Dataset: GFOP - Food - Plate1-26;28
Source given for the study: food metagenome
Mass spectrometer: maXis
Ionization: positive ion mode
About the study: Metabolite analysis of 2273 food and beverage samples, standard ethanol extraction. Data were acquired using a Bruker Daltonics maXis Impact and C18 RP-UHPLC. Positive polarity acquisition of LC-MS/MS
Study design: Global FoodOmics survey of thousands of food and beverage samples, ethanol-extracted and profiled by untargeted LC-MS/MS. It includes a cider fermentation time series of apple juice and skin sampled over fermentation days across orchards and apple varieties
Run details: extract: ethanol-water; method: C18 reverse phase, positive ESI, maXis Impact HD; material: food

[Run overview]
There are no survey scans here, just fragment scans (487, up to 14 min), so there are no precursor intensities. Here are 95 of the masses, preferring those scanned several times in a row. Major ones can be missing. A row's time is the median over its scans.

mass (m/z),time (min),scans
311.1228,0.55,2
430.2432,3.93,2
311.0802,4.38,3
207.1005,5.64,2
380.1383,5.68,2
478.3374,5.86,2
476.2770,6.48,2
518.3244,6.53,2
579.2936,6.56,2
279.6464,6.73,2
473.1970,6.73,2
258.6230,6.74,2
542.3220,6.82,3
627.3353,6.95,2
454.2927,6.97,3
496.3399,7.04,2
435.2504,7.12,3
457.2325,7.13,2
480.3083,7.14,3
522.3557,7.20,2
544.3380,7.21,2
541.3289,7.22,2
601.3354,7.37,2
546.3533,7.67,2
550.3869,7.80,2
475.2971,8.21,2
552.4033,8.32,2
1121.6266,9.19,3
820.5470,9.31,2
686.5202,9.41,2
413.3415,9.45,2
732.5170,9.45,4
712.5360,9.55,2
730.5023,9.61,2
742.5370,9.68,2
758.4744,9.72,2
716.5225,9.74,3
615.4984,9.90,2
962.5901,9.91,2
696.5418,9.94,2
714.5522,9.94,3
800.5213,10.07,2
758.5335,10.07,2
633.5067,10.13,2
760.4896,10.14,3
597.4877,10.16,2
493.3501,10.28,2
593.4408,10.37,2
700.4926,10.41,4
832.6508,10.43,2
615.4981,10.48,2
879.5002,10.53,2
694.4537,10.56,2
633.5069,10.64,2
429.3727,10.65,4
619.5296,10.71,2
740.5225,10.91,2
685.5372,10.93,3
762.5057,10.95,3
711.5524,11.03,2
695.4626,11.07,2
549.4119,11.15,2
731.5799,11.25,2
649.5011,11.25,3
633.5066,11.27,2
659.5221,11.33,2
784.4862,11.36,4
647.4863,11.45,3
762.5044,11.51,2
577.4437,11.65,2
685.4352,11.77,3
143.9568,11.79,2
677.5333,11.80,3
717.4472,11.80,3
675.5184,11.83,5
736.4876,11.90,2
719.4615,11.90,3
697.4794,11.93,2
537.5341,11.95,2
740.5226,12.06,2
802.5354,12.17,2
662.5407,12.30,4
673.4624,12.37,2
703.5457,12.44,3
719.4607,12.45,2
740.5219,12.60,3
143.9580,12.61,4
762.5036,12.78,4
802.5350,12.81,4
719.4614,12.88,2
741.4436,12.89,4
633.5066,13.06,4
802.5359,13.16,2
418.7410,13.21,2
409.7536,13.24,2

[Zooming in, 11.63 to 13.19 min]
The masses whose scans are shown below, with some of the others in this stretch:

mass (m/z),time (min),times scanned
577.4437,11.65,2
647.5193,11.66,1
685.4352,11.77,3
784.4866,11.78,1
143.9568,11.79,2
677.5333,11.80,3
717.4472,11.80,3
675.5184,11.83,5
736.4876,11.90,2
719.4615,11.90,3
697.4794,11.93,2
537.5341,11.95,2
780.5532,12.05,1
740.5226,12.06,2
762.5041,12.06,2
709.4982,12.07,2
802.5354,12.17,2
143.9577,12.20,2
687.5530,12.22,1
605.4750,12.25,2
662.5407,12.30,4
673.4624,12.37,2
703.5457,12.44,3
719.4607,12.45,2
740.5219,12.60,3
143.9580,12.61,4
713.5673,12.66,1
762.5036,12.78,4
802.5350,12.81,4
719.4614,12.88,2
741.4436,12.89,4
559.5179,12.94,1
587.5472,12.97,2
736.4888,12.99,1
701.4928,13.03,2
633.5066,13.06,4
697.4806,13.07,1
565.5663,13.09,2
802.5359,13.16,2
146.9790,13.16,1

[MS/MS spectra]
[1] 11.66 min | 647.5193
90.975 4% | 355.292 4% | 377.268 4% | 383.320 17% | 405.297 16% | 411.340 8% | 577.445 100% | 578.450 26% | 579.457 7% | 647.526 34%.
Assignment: Best ion formula, uncertain: C38H72NaO6+. This scan alone may not settle the call.

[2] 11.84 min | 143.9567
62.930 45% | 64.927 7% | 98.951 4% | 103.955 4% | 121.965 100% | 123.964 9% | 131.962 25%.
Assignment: Likely inorganic or metal-containing ion.

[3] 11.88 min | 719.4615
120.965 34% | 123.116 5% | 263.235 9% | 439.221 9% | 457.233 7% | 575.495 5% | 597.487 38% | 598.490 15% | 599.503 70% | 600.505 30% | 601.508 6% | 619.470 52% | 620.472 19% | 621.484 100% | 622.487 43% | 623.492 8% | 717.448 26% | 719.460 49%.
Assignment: Tentatively the lipid PA 36:4 (C39H69O8P, [M+Na]+).

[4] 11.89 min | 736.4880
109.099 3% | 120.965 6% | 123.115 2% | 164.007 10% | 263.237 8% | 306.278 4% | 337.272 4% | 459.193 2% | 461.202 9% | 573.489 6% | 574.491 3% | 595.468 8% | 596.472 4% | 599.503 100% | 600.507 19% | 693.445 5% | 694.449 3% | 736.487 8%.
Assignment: Likely formula C39H72NO8P ([M+Na]+, ion C39H72NNaO8P+). Likely class: Glycerophospholipids.
Fragment ions: 736.487: C39H72NNaO8P+ (precursor); 693.445: C37H67NaO8P+ loss of C2H5N; 306.278: C20H36NO+; 263.237: C18H31O+; 164.007: C2H8NNaO4P+

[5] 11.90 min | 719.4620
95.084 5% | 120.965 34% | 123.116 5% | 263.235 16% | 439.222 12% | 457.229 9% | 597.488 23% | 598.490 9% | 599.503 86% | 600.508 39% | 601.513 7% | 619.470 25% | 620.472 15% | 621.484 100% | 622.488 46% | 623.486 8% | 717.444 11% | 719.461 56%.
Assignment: Tentatively the lipid PA 36:4 (C39H69O8P, [M+Na]+).
Fragment ions: 719.461: C39H69NaO8P+ (precursor); 621.484: C39H66NaO4+ loss of H3PO4; 457.229: C21H39NaO7P+; 263.235: C18H31O+; 123.116: C9H15+; 95.084: C7H11+

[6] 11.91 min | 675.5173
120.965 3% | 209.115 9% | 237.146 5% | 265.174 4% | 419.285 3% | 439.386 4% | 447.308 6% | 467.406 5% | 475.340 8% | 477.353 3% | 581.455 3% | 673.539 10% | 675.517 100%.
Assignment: Composition C39H72NaO7+; not identified further. This scan alone may not settle the call.

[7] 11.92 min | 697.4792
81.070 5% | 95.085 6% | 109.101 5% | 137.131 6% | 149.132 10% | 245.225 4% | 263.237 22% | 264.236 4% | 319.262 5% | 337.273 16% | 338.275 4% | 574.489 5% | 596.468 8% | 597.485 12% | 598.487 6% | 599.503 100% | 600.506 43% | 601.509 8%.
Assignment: Comes out with scan 3, and the two masses fit one molecule, C39H69O8P, as [M+Na]+ there and [M+H]+ here. So this ion is probably C39H70O8P+.
Fragment ions: 599.503: C39H67O4+ loss of H3PO4; 597.485: C39H65O4+; 337.273: C21H37O3+; 319.262: C21H35O2+; 263.237: C18H31O+; 149.132: C11H17+; 109.101: C8H13+; 95.085: C7H11+; 81.070: C6H9+

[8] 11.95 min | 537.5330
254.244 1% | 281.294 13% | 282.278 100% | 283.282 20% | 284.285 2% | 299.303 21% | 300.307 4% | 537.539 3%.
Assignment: [M+H]+ of C34H68N2O2; a weak lead is N-[2-(hexadecanoylamino)ethyl]hexadecanamide, CCCCCCCCCCCCCCCC(=O)NCCNC(=O)CCCCCCCCCCCCCCC or something close to it. Likely class: Fatty Acyls.
Fragment ions: 537.539: C34H69N2O2+ (precursor); 299.303: C18H39N2O+; 282.278: C18H36NO+; 281.294: C18H37N2+

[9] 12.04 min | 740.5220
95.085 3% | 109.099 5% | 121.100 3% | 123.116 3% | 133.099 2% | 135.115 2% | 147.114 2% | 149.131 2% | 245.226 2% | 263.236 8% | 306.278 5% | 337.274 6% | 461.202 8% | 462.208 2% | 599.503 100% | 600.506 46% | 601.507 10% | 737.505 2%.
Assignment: [M+H]+ of PE 36:4, C41H74NO8P (rule-based lipid annotation). Only the total of carbons and double bonds is known.
Fragment ions: 599.503: C39H67O4+; 306.278: C20H36NO+; 263.236: C18H31O+

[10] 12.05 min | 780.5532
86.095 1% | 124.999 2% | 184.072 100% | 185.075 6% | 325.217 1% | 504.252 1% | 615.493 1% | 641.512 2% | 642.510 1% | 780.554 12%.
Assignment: PC 36:5, C44H78NO8P, [M+H]+; phosphatidylcholine by its class-specific fragments.
Fragment ions: 780.554: C44H79NO8P+ (precursor); 184.072: C5H15NO4P+

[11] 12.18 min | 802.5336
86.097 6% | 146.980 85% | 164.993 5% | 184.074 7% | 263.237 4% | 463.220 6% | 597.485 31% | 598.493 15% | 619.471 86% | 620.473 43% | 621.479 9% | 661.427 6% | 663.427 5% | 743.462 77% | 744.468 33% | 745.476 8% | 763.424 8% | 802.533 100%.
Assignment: Lipid PC 36:5 (C44H78NO8P, [M+Na]+); chains and positions are not fixed.
Fragment ions: 802.533: C44H78NNaO8P+ (precursor); 620.473: C35H68NNaO4P+; 619.471: C41H63O4+; 146.980: C2H5NaO4P+

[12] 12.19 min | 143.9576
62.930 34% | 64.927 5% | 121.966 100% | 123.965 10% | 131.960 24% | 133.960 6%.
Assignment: Likely inorganic or metal-containing ion.

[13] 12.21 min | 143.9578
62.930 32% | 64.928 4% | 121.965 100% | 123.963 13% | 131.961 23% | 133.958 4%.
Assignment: Likely inorganic or metal-containing ion.

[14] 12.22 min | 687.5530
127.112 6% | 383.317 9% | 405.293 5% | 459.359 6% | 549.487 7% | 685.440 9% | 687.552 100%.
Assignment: Composition C41H76NaO6+; not identified further. This scan alone may not settle the call.

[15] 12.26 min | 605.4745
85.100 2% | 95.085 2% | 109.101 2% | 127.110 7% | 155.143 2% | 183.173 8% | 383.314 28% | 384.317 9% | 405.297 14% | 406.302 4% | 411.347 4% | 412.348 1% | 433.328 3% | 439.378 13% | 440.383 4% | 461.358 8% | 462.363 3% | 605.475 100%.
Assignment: Likely formula C35H66O6 ([M+Na]+, ion C35H66NaO6+).
Fragment ions: 605.475: C35H66NaO6+ (precursor); 461.358: C27H50NaO4+; 433.328: C25H46NaO4+; 405.297: C23H42NaO4+; 383.314: C23H43O4+; 183.173: C12H23O+; 155.143: C10H19O+; 127.110: C8H15O+; 109.101: C8H13+; 95.085: C7H11+; 85.100: C6H13+

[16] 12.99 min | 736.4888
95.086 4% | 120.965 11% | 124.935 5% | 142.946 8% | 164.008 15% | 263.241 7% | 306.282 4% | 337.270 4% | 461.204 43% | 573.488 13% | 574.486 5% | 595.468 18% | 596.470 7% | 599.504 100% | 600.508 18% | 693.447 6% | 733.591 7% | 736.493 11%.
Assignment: Composition C39H72NNaO8P+; not identified further. This ion alone may not settle the call.

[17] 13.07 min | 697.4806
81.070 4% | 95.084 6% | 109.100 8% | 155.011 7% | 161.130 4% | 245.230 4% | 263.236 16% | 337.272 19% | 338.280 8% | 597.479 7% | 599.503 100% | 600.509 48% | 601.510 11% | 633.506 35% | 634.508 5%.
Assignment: Likely formula C39H69O8P ([M+H]+, ion C39H70O8P+). Likely class: Glycerophospholipids.
Fragment ions: 599.503: C39H67O4+ loss of H3PO4; 337.272: C21H37O3+; 263.236: C18H31O+; 109.100: C8H13+; 81.070: C6H9+

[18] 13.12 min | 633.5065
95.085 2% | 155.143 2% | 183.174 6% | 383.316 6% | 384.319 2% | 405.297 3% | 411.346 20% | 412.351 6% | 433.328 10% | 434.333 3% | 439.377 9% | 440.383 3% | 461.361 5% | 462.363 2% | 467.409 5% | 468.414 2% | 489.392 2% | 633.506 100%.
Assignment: Likely formula C37H70O6 ([M+Na]+, ion C37H70NaO6+). Likely class: Glycerolipids.
Fragment ions: 633.506: C37H70NaO6+ (precursor); 467.409: C29H55O4+; 439.377: C27H51O4+; 433.328: C25H46NaO4+; 411.346: C25H47O4+; 405.297: C23H42NaO4+; 183.174: C12H23O+; 155.143: C10H19O+; 95.085: C7H11+

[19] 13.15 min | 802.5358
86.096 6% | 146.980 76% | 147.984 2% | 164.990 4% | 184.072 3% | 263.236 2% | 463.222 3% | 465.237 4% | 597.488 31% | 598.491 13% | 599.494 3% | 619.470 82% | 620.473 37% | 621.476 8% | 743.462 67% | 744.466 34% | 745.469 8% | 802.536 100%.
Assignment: Lipid PC 36:5 (C44H78NO8P, [M+Na]+); chains and positions are not fixed.
Fragment ions: 802.536: C44H78NNaO8P+ (precursor); 744.466: C41H70NaO8P+•; 743.462: C41H69NaO8P+ loss of C3H9N; 146.980: C2H5NaO4P+; 86.096: C5H12N+

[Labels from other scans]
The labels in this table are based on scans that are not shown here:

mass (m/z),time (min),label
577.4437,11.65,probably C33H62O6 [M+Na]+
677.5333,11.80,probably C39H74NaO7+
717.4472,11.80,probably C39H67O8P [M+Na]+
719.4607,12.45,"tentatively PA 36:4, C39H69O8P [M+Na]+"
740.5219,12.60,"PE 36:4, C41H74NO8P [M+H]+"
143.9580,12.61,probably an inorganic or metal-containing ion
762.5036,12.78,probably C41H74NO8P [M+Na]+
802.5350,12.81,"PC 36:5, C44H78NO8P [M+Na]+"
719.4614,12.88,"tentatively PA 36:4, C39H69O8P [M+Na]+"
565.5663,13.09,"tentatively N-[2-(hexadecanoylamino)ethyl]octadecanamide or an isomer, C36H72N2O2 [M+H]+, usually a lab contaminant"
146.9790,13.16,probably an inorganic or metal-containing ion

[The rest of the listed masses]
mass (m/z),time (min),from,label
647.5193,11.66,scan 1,tentatively C38H72NaO6+
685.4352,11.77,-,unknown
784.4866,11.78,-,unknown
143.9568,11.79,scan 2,probably an inorganic or metal-containing ion
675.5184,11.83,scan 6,probably C39H72NaO7+
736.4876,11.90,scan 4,probably C39H72NO8P [M+Na]+
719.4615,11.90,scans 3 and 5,"tentatively PA 36:4, C39H69O8P [M+Na]+"
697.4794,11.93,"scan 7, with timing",probably [M+H]+ of the molecule that gives 719.4615 (tentatively PA 36:4)
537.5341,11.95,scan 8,"tentatively N-[2-(hexadecanoylamino)ethyl]hexadecanamide or an isomer, C34H68N2O2 [M+H]+, usually a lab contaminant"
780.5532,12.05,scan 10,"PC 36:5, C44H78NO8P [M+H]+"
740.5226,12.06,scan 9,"PE 36:4, C41H74NO8P [M+H]+"
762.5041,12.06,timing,probably [M+Na]+ of the molecule that gives 740.5226 (PE 36:4)
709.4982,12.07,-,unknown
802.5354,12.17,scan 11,"PC 36:5, C44H78NO8P [M+Na]+"
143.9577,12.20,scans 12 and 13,probably an inorganic or metal-containing ion
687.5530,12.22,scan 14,probably C41H76NaO6+
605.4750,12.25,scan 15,probably C35H66O6 [M+Na]+
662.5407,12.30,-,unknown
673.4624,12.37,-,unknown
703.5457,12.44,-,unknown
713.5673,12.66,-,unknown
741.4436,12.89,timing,probably [M+2Na-H]+ of the molecule that gives 719.4614 (tentatively PA 36:4)
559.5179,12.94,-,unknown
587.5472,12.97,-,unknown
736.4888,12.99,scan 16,probably C39H72NNaO8P+
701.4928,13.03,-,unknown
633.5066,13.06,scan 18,probably C37H70O6 [M+Na]+
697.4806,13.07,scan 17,probably C39H69O8P [M+H]+
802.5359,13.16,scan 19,"PC 36:5, C44H78NO8P [M+Na]+"

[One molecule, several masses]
- At 11.90 min, 2 masses probably come from one molecule, tentatively PA 36:4 (C39H69O8P): 719.4615 [M+Na]+ and 697.4794 [M+H]+.
- At 12.06 min, 2 masses probably come from one molecule, PE 36:4 (C41H74NO8P): 740.5226 [M+H]+ and 762.5041 [M+Na]+.
- At 12.88 min, 2 masses probably come from one molecule, tentatively PA 36:4 (C39H69O8P): 719.4614 [M+Na]+ and 741.4436 [M+2Na-H]+.